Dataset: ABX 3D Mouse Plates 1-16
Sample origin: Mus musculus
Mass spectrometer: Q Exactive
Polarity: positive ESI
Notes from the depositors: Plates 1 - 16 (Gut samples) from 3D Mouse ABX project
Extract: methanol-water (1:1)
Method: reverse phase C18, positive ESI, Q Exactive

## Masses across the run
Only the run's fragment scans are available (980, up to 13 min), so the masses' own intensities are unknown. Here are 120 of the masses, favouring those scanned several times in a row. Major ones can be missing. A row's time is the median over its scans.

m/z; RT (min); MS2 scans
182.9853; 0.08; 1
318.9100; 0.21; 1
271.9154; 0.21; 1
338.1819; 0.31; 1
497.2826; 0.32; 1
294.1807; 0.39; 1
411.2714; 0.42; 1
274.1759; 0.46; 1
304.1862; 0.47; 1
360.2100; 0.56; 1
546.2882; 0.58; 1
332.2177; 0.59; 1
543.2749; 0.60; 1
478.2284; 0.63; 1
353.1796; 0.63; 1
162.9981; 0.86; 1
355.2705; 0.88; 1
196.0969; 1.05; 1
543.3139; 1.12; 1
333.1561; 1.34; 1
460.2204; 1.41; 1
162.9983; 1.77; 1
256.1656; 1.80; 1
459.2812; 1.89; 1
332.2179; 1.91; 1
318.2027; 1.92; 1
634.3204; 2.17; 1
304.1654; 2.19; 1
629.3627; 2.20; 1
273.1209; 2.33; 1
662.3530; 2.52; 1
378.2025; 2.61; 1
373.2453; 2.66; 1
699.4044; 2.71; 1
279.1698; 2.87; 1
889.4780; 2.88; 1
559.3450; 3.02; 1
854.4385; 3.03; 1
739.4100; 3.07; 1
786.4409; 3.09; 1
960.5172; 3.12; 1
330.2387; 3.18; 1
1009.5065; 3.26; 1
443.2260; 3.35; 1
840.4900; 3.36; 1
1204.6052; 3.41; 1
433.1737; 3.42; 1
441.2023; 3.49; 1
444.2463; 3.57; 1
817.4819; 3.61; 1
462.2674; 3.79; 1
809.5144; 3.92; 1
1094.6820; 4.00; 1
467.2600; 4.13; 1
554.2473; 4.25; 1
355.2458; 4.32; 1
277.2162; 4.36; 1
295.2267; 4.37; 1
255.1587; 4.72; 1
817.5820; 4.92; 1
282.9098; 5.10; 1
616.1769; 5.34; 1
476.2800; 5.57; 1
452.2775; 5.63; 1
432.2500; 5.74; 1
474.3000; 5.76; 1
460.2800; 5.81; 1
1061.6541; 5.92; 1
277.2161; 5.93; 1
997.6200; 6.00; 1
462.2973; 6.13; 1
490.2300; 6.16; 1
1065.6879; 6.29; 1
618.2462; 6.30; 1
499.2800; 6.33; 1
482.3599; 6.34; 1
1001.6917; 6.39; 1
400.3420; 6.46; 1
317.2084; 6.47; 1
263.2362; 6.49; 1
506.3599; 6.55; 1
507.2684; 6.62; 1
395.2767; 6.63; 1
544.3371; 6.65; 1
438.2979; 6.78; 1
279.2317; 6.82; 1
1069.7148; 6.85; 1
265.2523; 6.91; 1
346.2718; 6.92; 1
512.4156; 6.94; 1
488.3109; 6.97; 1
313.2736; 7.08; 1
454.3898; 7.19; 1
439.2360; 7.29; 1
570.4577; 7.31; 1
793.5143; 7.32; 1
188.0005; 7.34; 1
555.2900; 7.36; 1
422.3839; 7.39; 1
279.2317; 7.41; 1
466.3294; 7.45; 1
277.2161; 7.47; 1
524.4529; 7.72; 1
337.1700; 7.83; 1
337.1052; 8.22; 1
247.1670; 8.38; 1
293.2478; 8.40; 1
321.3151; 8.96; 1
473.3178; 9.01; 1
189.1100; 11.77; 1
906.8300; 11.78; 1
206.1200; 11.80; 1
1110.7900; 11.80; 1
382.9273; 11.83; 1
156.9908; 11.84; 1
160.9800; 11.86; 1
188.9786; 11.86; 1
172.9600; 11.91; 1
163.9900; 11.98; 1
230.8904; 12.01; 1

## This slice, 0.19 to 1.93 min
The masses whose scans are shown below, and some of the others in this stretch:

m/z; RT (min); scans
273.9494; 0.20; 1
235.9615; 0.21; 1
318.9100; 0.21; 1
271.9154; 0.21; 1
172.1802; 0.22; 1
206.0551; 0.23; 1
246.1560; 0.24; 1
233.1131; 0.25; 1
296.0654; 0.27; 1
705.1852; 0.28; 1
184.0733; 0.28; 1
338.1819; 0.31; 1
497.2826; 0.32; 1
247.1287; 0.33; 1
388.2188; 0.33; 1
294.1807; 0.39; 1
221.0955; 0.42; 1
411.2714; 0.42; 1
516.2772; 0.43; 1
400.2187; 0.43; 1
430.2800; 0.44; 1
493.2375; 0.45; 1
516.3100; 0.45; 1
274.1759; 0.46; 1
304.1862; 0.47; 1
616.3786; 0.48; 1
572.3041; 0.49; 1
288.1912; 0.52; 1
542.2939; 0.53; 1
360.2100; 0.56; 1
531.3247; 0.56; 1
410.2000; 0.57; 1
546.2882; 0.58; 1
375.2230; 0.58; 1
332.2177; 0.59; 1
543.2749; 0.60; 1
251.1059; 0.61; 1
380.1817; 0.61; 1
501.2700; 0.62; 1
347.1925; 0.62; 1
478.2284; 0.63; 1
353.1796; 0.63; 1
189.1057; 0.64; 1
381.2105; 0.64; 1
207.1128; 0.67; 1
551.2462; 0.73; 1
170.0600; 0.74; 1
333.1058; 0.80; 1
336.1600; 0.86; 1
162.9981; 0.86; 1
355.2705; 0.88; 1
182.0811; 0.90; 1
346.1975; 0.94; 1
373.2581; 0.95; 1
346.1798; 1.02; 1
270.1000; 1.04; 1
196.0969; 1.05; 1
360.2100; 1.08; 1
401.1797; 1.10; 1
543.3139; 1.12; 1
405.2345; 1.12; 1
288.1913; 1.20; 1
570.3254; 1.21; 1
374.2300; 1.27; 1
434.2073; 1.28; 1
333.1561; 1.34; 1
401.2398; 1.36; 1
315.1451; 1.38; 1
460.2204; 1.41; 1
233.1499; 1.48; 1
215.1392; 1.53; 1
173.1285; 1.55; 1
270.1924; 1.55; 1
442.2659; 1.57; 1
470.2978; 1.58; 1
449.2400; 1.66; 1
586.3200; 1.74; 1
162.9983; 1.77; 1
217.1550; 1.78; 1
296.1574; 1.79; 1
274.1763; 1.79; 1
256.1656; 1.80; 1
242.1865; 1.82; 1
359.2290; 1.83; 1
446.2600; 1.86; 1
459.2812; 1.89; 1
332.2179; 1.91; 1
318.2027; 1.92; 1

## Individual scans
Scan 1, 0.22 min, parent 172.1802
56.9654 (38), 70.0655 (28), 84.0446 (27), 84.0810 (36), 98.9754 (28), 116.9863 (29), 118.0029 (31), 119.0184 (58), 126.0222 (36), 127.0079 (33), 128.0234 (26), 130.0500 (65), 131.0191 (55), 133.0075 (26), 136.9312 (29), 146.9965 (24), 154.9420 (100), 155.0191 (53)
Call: Small ions: 84.0810 C5H10N+, 70.0655 C4H8N+. Often a marker: 84.0810 (lysine or pipecolate immonium), 70.0655 (proline immonium); isomers are possible.

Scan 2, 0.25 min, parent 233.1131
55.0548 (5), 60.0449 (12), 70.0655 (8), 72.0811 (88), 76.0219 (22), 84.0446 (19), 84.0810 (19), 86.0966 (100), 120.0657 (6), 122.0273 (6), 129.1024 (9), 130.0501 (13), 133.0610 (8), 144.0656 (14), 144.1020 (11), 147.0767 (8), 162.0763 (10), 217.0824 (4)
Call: Ion C9H17N2O5+, likely [M+H]+ of C9H16N2O5; structure open.
Peak assignments:
m/z 55.0548 C4H7+
m/z 60.0449 C2H6NO+
m/z 70.0655 C4H8N+
m/z 72.0811 C4H10N+
m/z 84.0446 C4H6NO+
m/z 84.0810 C5H10N+
m/z 86.0966 C5H12N+
m/z 120.0657 C4H10NO3+
m/z 129.1024 C6H13N2O+
m/z 130.0501 C5H8NO3+
m/z 133.0610 C4H9N2O3+
m/z 144.0656 C6H10NO3+ loss of C3H7NO2
m/z 144.1020 C7H14NO2+ loss of C2H3NO3
m/z 147.0767 C5H11N2O3+ loss of C4H6O2
m/z 162.0763 C6H12NO4+ loss of C3H5NO
m/z 217.0824 C8H13N2O5+ loss of CH4

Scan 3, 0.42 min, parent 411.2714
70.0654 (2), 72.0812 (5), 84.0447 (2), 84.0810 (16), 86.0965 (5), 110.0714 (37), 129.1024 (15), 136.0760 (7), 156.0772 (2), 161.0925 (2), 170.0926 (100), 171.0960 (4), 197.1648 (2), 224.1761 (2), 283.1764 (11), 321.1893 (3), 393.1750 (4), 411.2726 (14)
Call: Ion C19H35N6O4+, likely [M+H]+ of C19H34N6O4; structure open. Class: Polypeptides.
Peak assignments:
m/z 72.0812 C4H10N+
m/z 84.0810 C5H10N+
m/z 86.0965 C5H12N+
m/z 110.0714 C5H8N3+
m/z 129.1024 C6H13N2O+
m/z 136.0760 C8H10NO+
m/z 170.0926 C7H12N3O2+
m/z 283.1764 C13H23N4O3+
m/z 411.2726 C19H35N6O4+ precursor
Candidates for C19H34N6O4 [M+H]+, with the chance of each:
CCC(C)C(NC(=O)C(N)CCCCN)C(=O)NC(Cc1cnc[nH]1)C(=O)OC (in silico): 5%
CC(C)CC(NC(=O)C(N)CCCCN)C(=O)NC(Cc1cn(C)cn1)C(=O)O (in silico): 5%
COC(=O)C(Cc1cnc[nH]1)NC(=O)C(CC(C)C)NC(=O)C(N)CCCCN (in silico): 4%
none of these: 86%

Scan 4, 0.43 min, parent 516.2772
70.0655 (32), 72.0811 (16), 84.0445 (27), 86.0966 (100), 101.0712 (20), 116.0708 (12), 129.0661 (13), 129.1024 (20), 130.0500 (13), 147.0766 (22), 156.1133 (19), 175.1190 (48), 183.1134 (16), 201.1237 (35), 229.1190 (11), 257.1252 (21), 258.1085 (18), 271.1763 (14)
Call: Ion C21H38N7O8+, likely [M+H]+ of C21H37N7O8; structure open. Class: Polypeptides. A better scan would help confirm this.
Peak assignments:
m/z 70.0655 C4H8N+
m/z 72.0811 C4H10N+
m/z 84.0445 C4H6NO+
m/z 86.0966 C5H12N+
m/z 101.0712 C4H9N2O+
m/z 116.0708 C5H10NO2+
m/z 129.0661 C5H9N2O2+
m/z 129.1024 C6H13N2O+
m/z 130.0500 C5H8NO3+
m/z 147.0766 C5H11N2O3+
m/z 156.1133 C7H14N3O+
m/z 175.1190 C6H15N4O2+
m/z 183.1134 C9H15N2O2+
m/z 201.1237 C9H17N2O3+
m/z 257.1252 C10H17N4O4+
m/z 258.1085 C10H16N3O5+
m/z 271.1763 C12H23N4O3+

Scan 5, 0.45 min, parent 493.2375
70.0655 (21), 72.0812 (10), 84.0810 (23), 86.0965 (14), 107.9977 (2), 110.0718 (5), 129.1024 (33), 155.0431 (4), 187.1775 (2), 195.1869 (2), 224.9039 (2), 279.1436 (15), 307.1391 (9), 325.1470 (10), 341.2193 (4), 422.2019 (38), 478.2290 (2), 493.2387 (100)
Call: Ion C20H34N6NaO7+, likely [M+Na]+ of C20H34N6O7; structure open. Class: Polypeptides.
Peak assignments:
m/z 70.0655 C4H8N+
m/z 72.0812 C4H10N+
m/z 84.0810 C5H10N+
m/z 86.0965 C5H12N+
m/z 110.0718 C5H8N3+
m/z 129.1024 C6H13N2O+
m/z 155.0431 C4H8N2NaO3+
m/z 325.1470 C9H21N6O7+
m/z 422.2019 C17H29N5NaO6+ loss of C3H5NO
m/z 493.2387 C20H34N6NaO7+ precursor

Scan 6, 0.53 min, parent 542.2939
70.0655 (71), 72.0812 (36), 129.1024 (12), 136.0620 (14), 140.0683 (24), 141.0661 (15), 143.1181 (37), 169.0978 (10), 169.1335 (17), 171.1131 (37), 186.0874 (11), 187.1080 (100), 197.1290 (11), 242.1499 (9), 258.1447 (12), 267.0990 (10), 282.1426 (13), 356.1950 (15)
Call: Ion C23H40N7O8+, likely [M+H]+ of C23H39N7O8; structure open. Class: Polypeptides.
Peak assignments:
m/z 70.0655 C4H8N+
m/z 72.0812 C4H10N+
m/z 129.1024 C6H13N2O+
m/z 136.0620 C5H6N5+
m/z 141.0661 C6H9N2O2+
m/z 143.1181 C7H15N2O+
m/z 169.0978 C8H13N2O2+
m/z 169.1335 C9H17N2O+
m/z 171.1131 C8H15N2O2+
m/z 186.0874 C7H12N3O3+
m/z 187.1080 C8H15N2O3+
m/z 197.1290 C10H17N2O2+
m/z 242.1499 C11H20N3O3+
m/z 258.1447 C11H20N3O4+
m/z 356.1950 C17H28N2O6+•

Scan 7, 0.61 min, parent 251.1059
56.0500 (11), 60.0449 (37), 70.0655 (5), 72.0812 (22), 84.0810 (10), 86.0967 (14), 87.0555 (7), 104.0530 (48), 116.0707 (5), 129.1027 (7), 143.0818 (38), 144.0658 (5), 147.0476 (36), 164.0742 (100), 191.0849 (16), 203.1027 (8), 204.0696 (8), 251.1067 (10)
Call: Ion C9H19N2O4S+, likely [M+H]+ of C9H18N2O4S; structure open. Class: Carboxylic acids and derivatives.
Peak assignments:
m/z 56.0500 C3H6N+
m/z 60.0449 C2H6NO+
m/z 70.0655 C4H8N+
m/z 72.0812 C4H10N+
m/z 84.0810 C5H10N+
m/z 86.0967 C5H12N+
m/z 87.0555 C3H7N2O+
m/z 104.0530 C4H10NS+
m/z 116.0707 C5H10NO2+
m/z 129.1027 C6H13N2O+
m/z 143.0818 C6H11N2O2+
m/z 144.0658 C6H10NO3+
m/z 147.0476 C6H11O2S+
m/z 164.0742 C6H14NO2S+ loss of C3H5NO2
m/z 191.0849 C7H15N2O2S+ loss of C2H4O2
m/z 203.1027 C8H15N2O4+ loss of CH4S
m/z 204.0696 C8H14NO3S+ loss of CH5NO
m/z 251.1067 C9H19N2O4S+ precursor
Candidates for C9H18N2O4S [M+H]+, with the chance of each:
COC(=O)C(CCSC)NC(=O)C(N)CO (in silico): 19%
none of these: 81%

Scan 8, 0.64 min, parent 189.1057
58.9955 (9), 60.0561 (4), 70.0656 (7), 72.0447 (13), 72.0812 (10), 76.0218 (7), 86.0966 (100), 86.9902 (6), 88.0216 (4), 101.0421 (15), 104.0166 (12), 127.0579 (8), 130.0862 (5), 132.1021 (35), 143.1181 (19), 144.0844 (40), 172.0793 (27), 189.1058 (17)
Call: Ion C8H17N2OS+, likely [M+H]+ of C8H16N2OS; structure open.
Peak assignments:
m/z 58.9955 C2H3S+
m/z 70.0656 C4H8N+
m/z 72.0447 C3H6NO+
m/z 72.0812 C4H10N+
m/z 76.0218 C2H6NS+
m/z 86.0966 C5H12N+
m/z 86.9902 C3H3OS+
m/z 88.0216 C3H6NS+
m/z 101.0421 C5H9S+ loss of C3H8N2O
m/z 104.0166 C3H6NOS+ loss of C5H11N
m/z 127.0579 C7H11S+ loss of CH6N2O
m/z 143.1181 C7H15N2O+ loss of CH2S
m/z 144.0844 C7H14NS+ loss of CH3NO
m/z 172.0793 C8H14NOS+ loss of NH3
m/z 189.1058 C8H17N2OS+ precursor
Candidates for C8H16N2OS [M+H]+, with the chance of each:
CC(C)CC1NC(C(N)=O)CS1 (in silico): 17%
none of these: 83%

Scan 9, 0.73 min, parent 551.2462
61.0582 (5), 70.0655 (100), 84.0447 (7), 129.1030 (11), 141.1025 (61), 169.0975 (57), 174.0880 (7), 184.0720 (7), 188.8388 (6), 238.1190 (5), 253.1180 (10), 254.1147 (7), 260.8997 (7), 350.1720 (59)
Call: Ion C24H35N6O9+, likely [M+H]+ of C24H34N6O9; structure open. Class: Polypeptides.
Peak assignments:
m/z 70.0655 C4H8N+
m/z 84.0447 C4H6NO+
m/z 129.1030 C6H13N2O+
m/z 141.1025 C7H13N2O+
m/z 169.0975 C8H13N2O2+
m/z 174.0880 C6H12N3O3+
m/z 238.1190 C11H16N3O3+
m/z 253.1180 C12H17N2O4+
m/z 254.1147 C11H16N3O4+
m/z 350.1720 C17H24N3O5+

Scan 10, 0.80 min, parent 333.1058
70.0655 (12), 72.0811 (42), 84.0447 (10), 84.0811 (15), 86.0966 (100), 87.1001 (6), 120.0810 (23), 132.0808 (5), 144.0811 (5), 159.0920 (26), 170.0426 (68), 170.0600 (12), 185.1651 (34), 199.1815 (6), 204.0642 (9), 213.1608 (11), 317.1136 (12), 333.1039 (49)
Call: Ion C14H18N2NaO6+, likely [M+Na]+ of C14H18N2O6; structure open. Class: Carboxylic acids and derivatives.
Peak assignments:
m/z 70.0655 C4H8N+
m/z 72.0811 C4H10N+
m/z 84.0447 C4H6NO+
m/z 84.0811 C5H10N+
m/z 86.0966 C5H12N+
m/z 120.0810 C8H10N+
m/z 132.0808 C9H10N+
m/z 144.0811 C10H10N+
m/z 159.0920 C10H11N2+
m/z 170.0426 C5H9NNaO4+
m/z 170.0600 C11H8NO+
m/z 204.0642 C9H11NNaO3+
m/z 333.1039 C14H18N2NaO6+ precursor

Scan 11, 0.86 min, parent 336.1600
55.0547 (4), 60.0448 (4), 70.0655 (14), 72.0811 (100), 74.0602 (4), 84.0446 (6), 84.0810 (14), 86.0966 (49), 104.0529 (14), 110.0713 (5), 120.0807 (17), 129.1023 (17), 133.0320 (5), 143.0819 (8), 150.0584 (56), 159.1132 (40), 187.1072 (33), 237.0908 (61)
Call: Ion C13H26N3O5S+, likely [M+H]+ of C13H25N3O5S; structure open. Class: Polypeptides.
Peak assignments:
m/z 55.0547 C4H7+
m/z 60.0448 C2H6NO+
m/z 70.0655 C4H8N+
m/z 72.0811 C4H10N+
m/z 74.0602 C3H8NO+
m/z 84.0446 C4H6NO+
m/z 84.0810 C5H10N+
m/z 86.0966 C5H12N+
m/z 104.0529 C4H10NS+
m/z 110.0713 C5H8N3+
m/z 120.0807 C8H10N+
m/z 129.1023 C6H13N2O+
m/z 133.0320 C5H9O2S+
m/z 143.0819 C6H11N2O2+
m/z 150.0584 C5H12NO2S+
m/z 159.1132 C7H15N2O2+
m/z 187.1072 C8H15N2O3+
m/z 237.0908 C8H17N2O4S+ loss of C5H9NO
Candidates for C13H25N3O5S [M+H]+, with the chance of each:
Val-Ser-Met, CSCCC(NC(=O)C(CO)NC(=O)C(N)C(C)C)C(=O)O: 49%
none of these: 51%

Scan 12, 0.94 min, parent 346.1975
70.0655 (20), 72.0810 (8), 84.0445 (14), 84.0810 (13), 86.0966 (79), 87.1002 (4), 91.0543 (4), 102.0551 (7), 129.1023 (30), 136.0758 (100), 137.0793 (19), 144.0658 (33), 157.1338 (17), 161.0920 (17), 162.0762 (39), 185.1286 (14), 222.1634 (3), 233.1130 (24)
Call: Ion C15H28N3O6+, likely [M+H]+ of C15H27N3O6; structure open. A better scan would help confirm this.
Peak assignments:
m/z 70.0655 C4H8N+
m/z 72.0810 C4H10N+
m/z 84.0445 C4H6NO+
m/z 84.0810 C5H10N+
m/z 86.0966 C5H12N+
m/z 102.0551 C4H8NO2+
m/z 129.1023 C6H13N2O+
m/z 136.0758 C8H10NO+
m/z 144.0658 C6H10NO3+
m/z 157.1338 C8H17N2O+
m/z 161.0920 C6H13N2O3+
m/z 162.0762 C6H12NO4+
m/z 185.1286 C9H17N2O2+
m/z 233.1130 C9H17N2O5+

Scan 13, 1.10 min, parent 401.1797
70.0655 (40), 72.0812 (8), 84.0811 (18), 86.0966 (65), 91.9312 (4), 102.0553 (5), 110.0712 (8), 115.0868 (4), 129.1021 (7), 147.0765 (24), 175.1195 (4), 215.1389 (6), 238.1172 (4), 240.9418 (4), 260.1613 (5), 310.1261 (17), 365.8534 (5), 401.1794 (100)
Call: Small ions: 147.0765 C5H11N2O3+, 115.0868 C5H11N2O+, 110.0712 C5H8N3+, 102.0553 C4H8NO2+, 86.0966 C5H12N+, 84.0811 C5H10N+, 72.0812 C4H10N+, 70.0655 C4H8N+. Often a marker: 86.0966 (leucine or isoleucine immonium), 84.0811 (lysine or pipecolate immonium), 70.0655 (proline immonium); isomers are possible.

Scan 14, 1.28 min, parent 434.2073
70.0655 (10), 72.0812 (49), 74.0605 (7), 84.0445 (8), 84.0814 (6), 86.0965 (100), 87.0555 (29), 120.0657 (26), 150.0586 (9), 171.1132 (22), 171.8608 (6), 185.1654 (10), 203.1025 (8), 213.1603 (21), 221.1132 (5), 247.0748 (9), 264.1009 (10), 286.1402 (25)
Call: Ion C17H32N5O6S+, likely [M+H]+ of C17H31N5O6S; structure open. Class: Polypeptides.
Peak assignments:
m/z 70.0655 C4H8N+
m/z 72.0812 C4H10N+
m/z 74.0605 C3H8NO+
m/z 84.0445 C4H6NO+
m/z 84.0814 C5H10N+
m/z 86.0965 C5H12N+
m/z 87.0555 C3H7N2O+
m/z 120.0657 C4H10NO3+
m/z 150.0586 C5H12NO2S+
m/z 171.1132 C8H15N2O2+
m/z 185.1654 C10H21N2O+
m/z 203.1025 C8H15N2O4+
m/z 213.1603 C11H21N2O2+
m/z 221.1132 C8H17N2O5+
m/z 247.0748 C9H15N2O4S+
m/z 264.1009 C9H18N3O4S+
m/z 286.1402 C12H20N3O5+
Candidates for C17H31N5O6S [M+H]+, with the chance of each:
CSCCC(NC(=O)C(CC(N)=O)NC(=O)CNC(=O)C(N)CC(C)C)C(=O)O (in silico): 8%
CCC(C)C(N)C(=O)NCC(=O)NC(CC(N)=O)C(=O)NC(CCSC)C(=O)O (in silico): 3%
none of these: 89%

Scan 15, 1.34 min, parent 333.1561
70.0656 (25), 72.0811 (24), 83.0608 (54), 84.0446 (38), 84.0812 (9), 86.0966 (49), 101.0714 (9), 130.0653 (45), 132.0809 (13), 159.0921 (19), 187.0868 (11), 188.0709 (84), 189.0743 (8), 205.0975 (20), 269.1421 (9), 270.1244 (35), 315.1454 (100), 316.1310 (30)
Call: Tentatively Glutaminyl-tryptophan, NC(=O)CCC(N)C(=O)NC(Cc1c[nH]c2ccccc12)C(=O)O or a related isomer (C16H20N4O4, [M+H]+).
Peak assignments:
m/z 70.0656 C4H8N+
m/z 72.0811 C4H10N+
m/z 83.0608 C4H7N2+
m/z 84.0446 C4H6NO+
m/z 84.0812 C5H10N+
m/z 86.0966 C5H12N+
m/z 101.0714 C4H9N2O+
m/z 130.0653 C9H8N+
m/z 132.0809 C9H10N+
m/z 159.0921 C10H11N2+
m/z 187.0868 C11H11N2O+
m/z 188.0709 C11H10NO2+
m/z 205.0975 C11H13N2O2+
m/z 270.1244 C15H16N3O2+ loss of CH5NO2
m/z 315.1454 C16H19N4O3+ loss of H2O

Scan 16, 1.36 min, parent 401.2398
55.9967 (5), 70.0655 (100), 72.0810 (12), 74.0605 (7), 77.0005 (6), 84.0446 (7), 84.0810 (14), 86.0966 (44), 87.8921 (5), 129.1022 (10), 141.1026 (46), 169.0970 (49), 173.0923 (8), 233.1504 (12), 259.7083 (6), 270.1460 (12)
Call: Ion C18H33N4O6+, likely [M+H]+ of C18H32N4O6; structure open. Class: Polypeptides.
Peak assignments:
m/z 70.0655 C4H8N+
m/z 72.0810 C4H10N+
m/z 74.0605 C3H8NO+
m/z 84.0446 C4H6NO+
m/z 84.0810 C5H10N+
m/z 86.0966 C5H12N+
m/z 129.1022 C6H13N2O+
m/z 141.1026 C7H13N2O+
m/z 169.0970 C8H13N2O2+
m/z 173.0923 C7H13N2O3+
m/z 233.1504 C10H21N2O4+
m/z 270.1460 C12H20N3O4+
Candidates for C18H32N4O6 [M+H]+, with the chance of each:
CC(C)CC(NC(=O)C1CCCN1C(=O)C(C)N)C(=O)NC(C(=O)O)C(C)O (in silico): 12%
none of these: 88%

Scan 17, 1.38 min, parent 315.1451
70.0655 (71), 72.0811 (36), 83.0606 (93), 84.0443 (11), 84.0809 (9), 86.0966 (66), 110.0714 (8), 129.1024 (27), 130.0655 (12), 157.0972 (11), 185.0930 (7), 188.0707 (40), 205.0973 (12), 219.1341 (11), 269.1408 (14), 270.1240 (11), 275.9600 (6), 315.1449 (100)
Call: Elutes with scan 15, and the two masses fit one molecule, C16H20N4O4, as [M+H]+ there and [M+H-H2O]+ here. So this ion is probably C16H19N4O3+.
Peak assignments:
m/z 70.0655 C4H8N+
m/z 72.0811 C4H10N+
m/z 83.0606 C4H7N2+
m/z 84.0443 C4H6NO+
m/z 84.0809 C5H10N+
m/z 86.0966 C5H12N+
m/z 110.0714 C5H8N3+
m/z 129.1024 C6H13N2O+
m/z 130.0655 C9H8N+
m/z 157.0972 C7H13N2O2+
m/z 185.0930 C8H13N2O3+
m/z 188.0707 C11H10NO2+
m/z 205.0973 C11H13N2O2+
m/z 269.1408 C15H17N4O+ loss of CH2O2
m/z 270.1240 C15H16N3O2+ loss of CH3NO
m/z 315.1449 C16H19N4O3+ precursor

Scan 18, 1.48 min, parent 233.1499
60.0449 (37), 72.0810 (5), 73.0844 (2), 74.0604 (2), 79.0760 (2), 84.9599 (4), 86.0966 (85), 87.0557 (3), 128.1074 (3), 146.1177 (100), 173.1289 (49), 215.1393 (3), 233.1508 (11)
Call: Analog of Ser-Ile (CCC(C)C(NC(=O)C(N)CO)C(=O)O); mass difference +14.0157, +CH2. (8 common, 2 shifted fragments) Formula C10H20N2O4, [M+H]+. Suggests one more CH2 (methylated form or homolog). The formula is firmer than the structure.
Peak assignments:
m/z 60.0449 C2H6NO+
m/z 72.0810 C4H10N+
m/z 74.0604 C3H8NO+
m/z 86.0966 C5H12N+
m/z 87.0557 C3H7N2O+
m/z 128.1074 C7H14NO+
m/z 146.1177 C7H16NO2+ loss of C3H5NO2
m/z 173.1289 C8H17N2O2+ loss of C2H4O2
m/z 215.1393 C10H19N2O3+ loss of H2O
m/z 233.1508 C10H21N2O4+ precursor

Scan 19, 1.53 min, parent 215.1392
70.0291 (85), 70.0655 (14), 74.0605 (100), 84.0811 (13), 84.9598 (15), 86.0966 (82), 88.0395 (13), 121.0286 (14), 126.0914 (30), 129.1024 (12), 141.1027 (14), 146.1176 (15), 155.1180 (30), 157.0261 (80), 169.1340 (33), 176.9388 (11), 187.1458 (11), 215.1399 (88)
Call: The ion is C10H19N2O3+.
Peak assignments:
m/z 70.0291 C3H4NO+
m/z 70.0655 C4H8N+
m/z 74.0605 C3H8NO+
m/z 84.0811 C5H10N+
m/z 86.0966 C5H12N+
m/z 88.0395 C3H6NO2+
m/z 126.0914 C7H12NO+ loss of C3H7NO2
m/z 129.1024 C6H13N2O+ loss of C4H6O2
m/z 141.1027 C7H13N2O+ loss of C3H6O2
m/z 146.1176 C7H16NO2+ loss of C3H3NO
m/z 155.1180 C8H15N2O+ loss of C2H4O2
m/z 169.1340 C9H17N2O+ loss of CH2O2
m/z 215.1399 C10H19N2O3+ precursor

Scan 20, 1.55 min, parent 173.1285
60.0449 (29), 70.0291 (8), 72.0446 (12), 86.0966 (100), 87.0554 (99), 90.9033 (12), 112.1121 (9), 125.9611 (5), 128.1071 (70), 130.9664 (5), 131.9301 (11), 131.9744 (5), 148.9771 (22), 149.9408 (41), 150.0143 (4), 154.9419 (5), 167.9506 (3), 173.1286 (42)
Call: The ion is C8H17N2O2+. Class: Carboxylic acids and derivatives.
Peak assignments:
m/z 60.0449 C2H6NO+
m/z 70.0291 C3H4NO+
m/z 72.0446 C3H6NO+
m/z 86.0966 C5H12N+ loss of C3H5NO2
m/z 87.0554 C3H7N2O+ loss of C5H10O
m/z 112.1121 C7H14N+ loss of CH3NO2
m/z 128.1071 C7H14NO+ loss of CH3NO
m/z 173.1286 C8H17N2O2+ precursor

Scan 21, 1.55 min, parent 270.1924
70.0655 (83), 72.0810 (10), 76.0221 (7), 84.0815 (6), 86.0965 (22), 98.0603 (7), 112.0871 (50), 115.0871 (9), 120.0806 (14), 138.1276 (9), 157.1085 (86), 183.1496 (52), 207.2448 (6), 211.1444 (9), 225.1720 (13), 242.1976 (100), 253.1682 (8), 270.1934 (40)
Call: Ion formula probably C12H24N5O2+. Class: Carboxylic acids and derivatives.
Peak assignments:
m/z 70.0655 C4H8N+
m/z 72.0810 C4H10N+
m/z 84.0815 C5H10N+
m/z 86.0965 C5H12N+
m/z 98.0603 C5H8NO+
m/z 112.0871 C5H10N3+
m/z 115.0871 C5H11N2O+
m/z 120.0806 C8H10N+
m/z 138.1276 C9H16N+
m/z 157.1085 C6H13N4O+
m/z 183.1496 C10H19N2O+ loss of C2H5N3O
m/z 211.1444 C11H19N2O2+ loss of CH5N3
m/z 225.1720 C11H21N4O+ loss of CH3NO
m/z 242.1976 C11H24N5O+ loss of CO
m/z 270.1934 C12H24N5O2+ precursor
Candidates, with the chance of each:
cyclo(L-Leu-Arg), CC(C)CC1NC(=O)C(CCCNC(=N)N)NC1=O as [M+H]+: 8%
CCC(C)C(NC(=O)C(N)CCCN=C(N)N)C(=O)O as [M+H-H2O]+: 5%
none of these: 87%

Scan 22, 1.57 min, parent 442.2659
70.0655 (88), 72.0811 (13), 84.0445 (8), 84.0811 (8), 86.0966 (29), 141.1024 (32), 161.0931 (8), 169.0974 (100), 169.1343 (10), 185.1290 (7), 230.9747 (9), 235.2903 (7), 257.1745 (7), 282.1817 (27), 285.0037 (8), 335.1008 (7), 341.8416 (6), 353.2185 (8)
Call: Ion C20H36N5O6+, likely [M+H]+ of C20H35N5O6; structure open. Class: Polypeptides.
Peak assignments:
m/z 70.0655 C4H8N+
m/z 72.0811 C4H10N+
m/z 84.0445 C4H6NO+
m/z 84.0811 C5H10N+
m/z 86.0966 C5H12N+
m/z 141.1024 C7H13N2O+
m/z 161.0931 C6H13N2O3+
m/z 169.0974 C8H13N2O2+
m/z 169.1343 C9H17N2O+
m/z 185.1290 C9H17N2O2+
m/z 257.1745 C14H25O4+
m/z 282.1817 C14H24N3O3+
m/z 353.2185 C17H29N4O4+ loss of C3H7NO2
Candidates for C20H35N5O6 [M+H]+, with the chance of each:
CC(C)CC(NC(=O)C(C)NC(=O)C1CCCN1)C(=O)NC(C)C(=O)NC(C)C(=O)O (in silico): 11%
CCC(C)C(NC(=O)C(C)NC(=O)C1CCCN1)C(=O)NC(C)C(=O)NC(C)C(=O)O (in silico): 5%
none of these: 84%

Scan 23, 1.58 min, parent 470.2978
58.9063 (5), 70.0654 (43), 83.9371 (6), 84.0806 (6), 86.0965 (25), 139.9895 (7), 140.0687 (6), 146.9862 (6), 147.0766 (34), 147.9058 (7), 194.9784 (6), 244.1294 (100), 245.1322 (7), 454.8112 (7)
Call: Ion C22H40N5O6+, likely [M+H]+ of C22H39N5O6; structure open.
Peak assignments:
m/z 70.0654 C4H8N+
m/z 84.0806 C5H10N+
m/z 86.0965 C5H12N+
m/z 147.0766 C5H11N2O3+
m/z 244.1294 C10H18N3O4+
Candidates for C22H39N5O6 [M+H]+, with the chance of each:
CCC(C)C(NC(=O)C(N)CC(C)C)C(=O)N1CCCC1C(=O)NC(CCC(N)=O)C(=O)O (in silico): 7%
CCC(C)C(N)C(=O)NC(C(=O)N1CCCC1C(=O)NC(CCC(N)=O)C(=O)O)C(C)CC (in silico): 5%
CCC(C)C(N)C(=O)NC(CC(C)C)C(=O)N1CCCC1C(=O)NC(CCC(N)=O)C(=O)O (in silico): 3%
none of these: 85%

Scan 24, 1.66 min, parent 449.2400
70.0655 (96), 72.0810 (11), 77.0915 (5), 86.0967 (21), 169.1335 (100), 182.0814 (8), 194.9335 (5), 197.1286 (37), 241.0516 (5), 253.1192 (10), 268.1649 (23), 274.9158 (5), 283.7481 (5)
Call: Ion C22H33N4O6+, likely [M+H]+ of C22H32N4O6; structure open.
Peak assignments:
m/z 70.0655 C4H8N+
m/z 72.0810 C4H10N+
m/z 86.0967 C5H12N+
m/z 169.1335 C9H17N2O+
m/z 182.0814 C9H12NO3+
m/z 197.1286 C10H17N2O2+
m/z 253.1192 C12H17N2O4+
m/z 268.1649 C13H22N3O3+
Candidates for C22H32N4O6 [M+H]+, with the chance of each:
CC(NC(=O)C(NC(=O)C1CCCN1)C(C)C)C(=O)NC(Cc1ccc(O)cc1)C(=O)O (in silico): 22%
none of these: 78%

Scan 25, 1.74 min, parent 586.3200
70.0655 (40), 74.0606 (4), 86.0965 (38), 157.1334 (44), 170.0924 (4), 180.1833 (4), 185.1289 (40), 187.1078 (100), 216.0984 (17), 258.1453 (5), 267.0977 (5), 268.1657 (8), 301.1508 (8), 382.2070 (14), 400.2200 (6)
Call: Ion C25H44N7O9+, likely [M+H]+ of C25H43N7O9; structure open. Class: Polypeptides.
Peak assignments:
m/z 70.0655 C4H8N+
m/z 86.0965 C5H12N+
m/z 157.1334 C8H17N2O+
m/z 170.0924 C7H12N3O2+
m/z 185.1289 C9H17N2O2+
m/z 187.1078 C8H15N2O3+
m/z 216.0984 C8H14N3O4+
m/z 258.1453 C11H20N3O4+
m/z 267.0977 C12H15N2O5+
m/z 268.1657 C13H22N3O3+
m/z 382.2070 C16H32NO9+
m/z 400.2200 C17H30N5O6+

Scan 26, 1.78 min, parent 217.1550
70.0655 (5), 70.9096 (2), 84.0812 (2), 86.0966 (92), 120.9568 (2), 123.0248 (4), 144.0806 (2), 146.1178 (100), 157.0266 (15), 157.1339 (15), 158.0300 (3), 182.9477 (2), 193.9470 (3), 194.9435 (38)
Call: Ion C10H21N2O3+, likely [M+H]+ of C10H20N2O3; structure open. Class: Carboxylic acids and derivatives.
Peak assignments:
m/z 70.0655 C4H8N+
m/z 86.0966 C5H12N+
m/z 146.1178 C7H16NO2+ loss of C3H5NO
m/z 157.1339 C8H17N2O+ loss of C2H4O2

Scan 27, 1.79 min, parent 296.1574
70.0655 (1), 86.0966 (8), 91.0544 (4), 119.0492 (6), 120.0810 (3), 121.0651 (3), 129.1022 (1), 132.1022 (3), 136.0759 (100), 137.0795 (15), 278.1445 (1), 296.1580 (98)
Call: Ion C12H23N3NaO4+, likely [M+Na]+ of C12H23N3O4; structure open. Class: Carboxylic acids and derivatives. This ion alone may not settle the call.
Peak assignments:
m/z 86.0966 C5H12N+
m/z 119.0492 C8H7O+
m/z 136.0759 C8H10NO+
m/z 296.1580 C12H23N3NaO4+ precursor

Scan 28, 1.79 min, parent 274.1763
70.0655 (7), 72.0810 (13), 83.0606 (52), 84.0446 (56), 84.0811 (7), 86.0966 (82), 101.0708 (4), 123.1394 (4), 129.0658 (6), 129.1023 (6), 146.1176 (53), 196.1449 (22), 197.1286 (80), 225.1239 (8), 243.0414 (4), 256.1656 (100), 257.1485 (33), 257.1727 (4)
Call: Appears at about the same time as scan 27, and the two masses fit one molecule, C12H23N3O4, as [M+Na]+ there and [M+H]+ here. So this ion is probably C12H24N3O4+.
Peak assignments:
m/z 70.0655 C4H8N+
m/z 72.0810 C4H10N+
m/z 83.0606 C4H7N2+
m/z 84.0446 C4H6NO+
m/z 84.0811 C5H10N+
m/z 86.0966 C5H12N+
m/z 101.0708 C4H9N2O+
m/z 129.0658 C5H9N2O2+
m/z 129.1023 C6H13N2O+
m/z 146.1176 C7H16NO2+
m/z 196.1449 C10H18N3O+ loss of C2H6O3
m/z 197.1286 C10H17N2O2+ loss of C2H7NO2
m/z 225.1239 C11H17N2O3+
m/z 256.1656 C12H22N3O3+ loss of H2O
Candidates for C12H23N3O4 [M+H]+, with the chance of each:
COC(=O)C(CC(C)C)NC(=O)C(N)CCC(N)=O (in silico): 18%
none of these: 82%

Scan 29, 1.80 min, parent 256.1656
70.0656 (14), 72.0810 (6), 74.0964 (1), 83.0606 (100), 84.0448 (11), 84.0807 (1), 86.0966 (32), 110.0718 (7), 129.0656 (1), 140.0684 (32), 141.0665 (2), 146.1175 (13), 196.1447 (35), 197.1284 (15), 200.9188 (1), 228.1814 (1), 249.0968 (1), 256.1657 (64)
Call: Ion formula probably C12H22N3O3+. This ion alone may not settle the call.
Peak assignments:
m/z 70.0656 C4H8N+
m/z 72.0810 C4H10N+
m/z 83.0606 C4H7N2+
m/z 84.0448 C4H6NO+
m/z 86.0966 C5H12N+
m/z 110.0718 C5H8N3+
m/z 146.1175 C7H16NO2+
m/z 196.1447 C10H18N3O+ loss of C2H4O2
m/z 197.1284 C10H17N2O2+ loss of C2H5NO
m/z 256.1657 C12H22N3O3+ precursor

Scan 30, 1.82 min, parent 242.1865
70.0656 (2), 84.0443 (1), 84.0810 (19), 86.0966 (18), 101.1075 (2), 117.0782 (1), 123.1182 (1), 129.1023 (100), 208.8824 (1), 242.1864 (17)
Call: The ion is C12H24N3O2+. Class: Carboxylic acids and derivatives.
Peak assignments:
m/z 84.0810 C5H10N+
m/z 86.0966 C5H12N+
m/z 129.1023 C6H13N2O+
m/z 242.1864 C12H24N3O2+ precursor
Candidates, with the chance of each:
isoleucyl-lysine, CCC(C)C(N)C(=O)NC(CCCCN)C(=O)O as [M+H-H2O]+: 9%
3-(4-aminobutyl)-6-(2-methylpropyl)piperazine-2,5-dione, CC(C)CC1NC(=O)C(CCCCN)NC1=O as [M+H]+: 8%
none of these: 83%

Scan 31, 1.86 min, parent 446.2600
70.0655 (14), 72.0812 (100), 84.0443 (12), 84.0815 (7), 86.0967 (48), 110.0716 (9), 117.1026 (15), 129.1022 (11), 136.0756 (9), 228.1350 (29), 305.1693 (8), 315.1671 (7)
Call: Ion C19H36N5O7+, likely [M+H]+ of C19H35N5O7; structure open.
Peak assignments:
m/z 70.0655 C4H8N+
m/z 72.0812 C4H10N+
m/z 84.0443 C4H6NO+
m/z 84.0815 C5H10N+
m/z 86.0967 C5H12N+
m/z 110.0716 C5H8N3+
m/z 117.1026 C5H13N2O+
m/z 129.1022 C6H13N2O+
m/z 136.0756 C8H10NO+
m/z 228.1350 C10H18N3O3+
m/z 315.1671 C13H23N4O5+
Candidates for C19H35N5O7 [M+H]+, with the chance of each:
CC(C)CC(NC(=O)C(CO)NC(=O)C(CCC(N)=O)NC(=O)C(N)C(C)C)C(=O)O (in silico): 10%
CCC(C)C(NC(=O)C(CO)NC(=O)C(CCC(N)=O)NC(=O)C(N)C(C)C)C(=O)O (in silico): 5%
none of these: 85%

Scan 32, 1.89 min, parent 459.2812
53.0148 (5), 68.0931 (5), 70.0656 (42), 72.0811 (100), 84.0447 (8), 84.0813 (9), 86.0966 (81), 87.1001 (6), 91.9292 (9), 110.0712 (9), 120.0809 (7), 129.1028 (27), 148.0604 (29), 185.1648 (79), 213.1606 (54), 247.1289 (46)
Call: The ion is C21H39N4O7+. Class: Polypeptides.
Peak assignments:
m/z 70.0656 C4H8N+
m/z 72.0811 C4H10N+
m/z 84.0447 C4H6NO+
m/z 84.0813 C5H10N+
m/z 86.0966 C5H12N+
m/z 110.0712 C5H8N3+
m/z 120.0809 C8H10N+
m/z 129.1028 C6H13N2O+
m/z 148.0604 C5H10NO4+
m/z 185.1648 C10H21N2O+
m/z 213.1606 C11H21N2O2+
m/z 247.1289 C10H19N2O5+

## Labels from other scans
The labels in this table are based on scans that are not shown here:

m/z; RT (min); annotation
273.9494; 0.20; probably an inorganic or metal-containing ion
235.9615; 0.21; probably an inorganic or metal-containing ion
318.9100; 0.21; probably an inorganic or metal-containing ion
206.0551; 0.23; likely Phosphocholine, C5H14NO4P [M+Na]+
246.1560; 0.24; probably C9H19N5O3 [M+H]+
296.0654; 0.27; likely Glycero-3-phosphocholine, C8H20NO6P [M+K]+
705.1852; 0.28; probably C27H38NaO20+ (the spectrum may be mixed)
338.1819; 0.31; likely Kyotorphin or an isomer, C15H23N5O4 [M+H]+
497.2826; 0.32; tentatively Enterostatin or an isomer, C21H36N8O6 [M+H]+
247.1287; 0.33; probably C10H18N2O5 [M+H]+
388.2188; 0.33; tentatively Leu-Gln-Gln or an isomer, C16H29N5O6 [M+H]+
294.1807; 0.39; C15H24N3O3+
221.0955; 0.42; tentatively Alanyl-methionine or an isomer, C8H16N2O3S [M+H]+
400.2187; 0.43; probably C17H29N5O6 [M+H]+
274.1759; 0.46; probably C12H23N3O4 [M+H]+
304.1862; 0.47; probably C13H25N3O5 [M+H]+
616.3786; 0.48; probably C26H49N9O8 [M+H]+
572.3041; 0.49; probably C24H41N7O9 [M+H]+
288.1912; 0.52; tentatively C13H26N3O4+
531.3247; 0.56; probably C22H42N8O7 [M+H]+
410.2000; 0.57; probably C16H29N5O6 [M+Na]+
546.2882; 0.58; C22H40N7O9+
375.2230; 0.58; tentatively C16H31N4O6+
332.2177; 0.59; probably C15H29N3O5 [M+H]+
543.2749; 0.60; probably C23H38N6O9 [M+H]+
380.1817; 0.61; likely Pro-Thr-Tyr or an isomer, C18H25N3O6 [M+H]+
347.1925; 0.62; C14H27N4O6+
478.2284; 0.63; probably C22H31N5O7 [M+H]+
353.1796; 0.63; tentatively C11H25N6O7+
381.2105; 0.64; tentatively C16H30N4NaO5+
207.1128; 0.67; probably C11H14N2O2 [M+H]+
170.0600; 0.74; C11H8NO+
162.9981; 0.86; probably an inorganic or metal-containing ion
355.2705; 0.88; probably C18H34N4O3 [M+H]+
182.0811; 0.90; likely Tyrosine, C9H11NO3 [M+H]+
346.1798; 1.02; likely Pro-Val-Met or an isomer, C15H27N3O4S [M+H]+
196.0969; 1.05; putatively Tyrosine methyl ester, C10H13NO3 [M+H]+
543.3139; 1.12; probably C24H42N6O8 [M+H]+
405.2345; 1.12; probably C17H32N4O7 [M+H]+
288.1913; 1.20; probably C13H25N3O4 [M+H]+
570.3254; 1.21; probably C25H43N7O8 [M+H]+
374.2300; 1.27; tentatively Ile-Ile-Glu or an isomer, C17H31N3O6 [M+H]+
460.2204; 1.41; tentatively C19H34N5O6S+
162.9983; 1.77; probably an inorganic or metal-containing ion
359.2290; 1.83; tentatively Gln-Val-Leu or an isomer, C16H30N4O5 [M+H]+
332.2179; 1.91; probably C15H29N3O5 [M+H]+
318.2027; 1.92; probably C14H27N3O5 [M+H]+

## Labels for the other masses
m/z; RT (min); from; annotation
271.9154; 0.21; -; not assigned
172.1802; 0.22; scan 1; not assigned
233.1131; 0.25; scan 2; probably C9H16N2O5 [M+H]+
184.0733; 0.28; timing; probably [M+H]+ of the molecule that gives 206.0551 (likely Phosphocholine)
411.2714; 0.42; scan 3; probably C19H34N6O4 [M+H]+
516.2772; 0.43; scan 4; probably C21H37N7O8 [M+H]+
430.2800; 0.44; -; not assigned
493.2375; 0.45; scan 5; probably C20H34N6O7 [M+Na]+
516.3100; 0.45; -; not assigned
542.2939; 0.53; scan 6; probably C23H39N7O8 [M+H]+
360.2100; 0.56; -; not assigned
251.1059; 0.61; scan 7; probably C9H18N2O4S [M+H]+
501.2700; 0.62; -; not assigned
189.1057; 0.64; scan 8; probably C8H16N2OS [M+H]+
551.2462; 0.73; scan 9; probably C24H34N6O9 [M+H]+
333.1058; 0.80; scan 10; probably C14H18N2O6 [M+Na]+
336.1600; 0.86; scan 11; probably C13H25N3O5S [M+H]+
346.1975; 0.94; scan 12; probably C15H27N3O6 [M+H]+
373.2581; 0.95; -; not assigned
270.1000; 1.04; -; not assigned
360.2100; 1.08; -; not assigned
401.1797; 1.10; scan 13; not assigned
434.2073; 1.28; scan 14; probably C17H31N5O6S [M+H]+
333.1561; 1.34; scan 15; tentatively Glutaminyl-tryptophan or an isomer, C16H20N4O4 [M+H]+
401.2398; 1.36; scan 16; probably C18H32N4O6 [M+H]+
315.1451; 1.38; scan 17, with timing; probably [M+H-H2O]+ of the molecule that gives 333.1561 (tentatively Glutaminyl-tryptophan or an isomer)
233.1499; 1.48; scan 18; probably C10H20N2O4 [M+H]+
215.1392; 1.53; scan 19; C10H19N2O3+
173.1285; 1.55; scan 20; C8H17N2O2+
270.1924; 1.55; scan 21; tentatively C12H24N5O2+
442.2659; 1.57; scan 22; probably C20H35N5O6 [M+H]+
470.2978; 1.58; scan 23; probably C22H39N5O6 [M+H]+
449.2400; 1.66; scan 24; probably C22H32N4O6 [M+H]+
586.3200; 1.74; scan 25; probably C25H43N7O9 [M+H]+
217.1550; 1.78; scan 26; probably C10H20N2O3 [M+H]+
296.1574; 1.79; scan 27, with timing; probably [M+Na]+ of the molecule that gives 274.1763 (C12H23N3O4)
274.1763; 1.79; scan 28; probably C12H23N3O4 [M+H]+
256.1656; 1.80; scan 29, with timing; probably [M+H-H2O]+ of the molecule that gives 274.1763 (C12H23N3O4)
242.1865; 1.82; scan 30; C12H24N3O2+
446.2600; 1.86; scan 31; probably C19H35N5O7 [M+H]+
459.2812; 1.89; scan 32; C21H39N4O7+

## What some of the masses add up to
- At 0.23 min, 2 masses probably come from one molecule, likely Phosphocholine (C5H14NO4P): 206.0551 [M+Na]+ and 184.0733 [M+H]+.
- At 1.34 min, 2 masses probably come from one molecule, tentatively Glutaminyl-tryptophan or an isomer (C16H20N4O4): 333.1561 [M+H]+ and 315.1451 [M+H-H2O]+.
- At 1.79 min, 3 masses probably come from one molecule, C12H23N3O4: 274.1763 [M+H]+, 296.1574 [M+Na]+ and 256.1656 [M+H-H2O]+.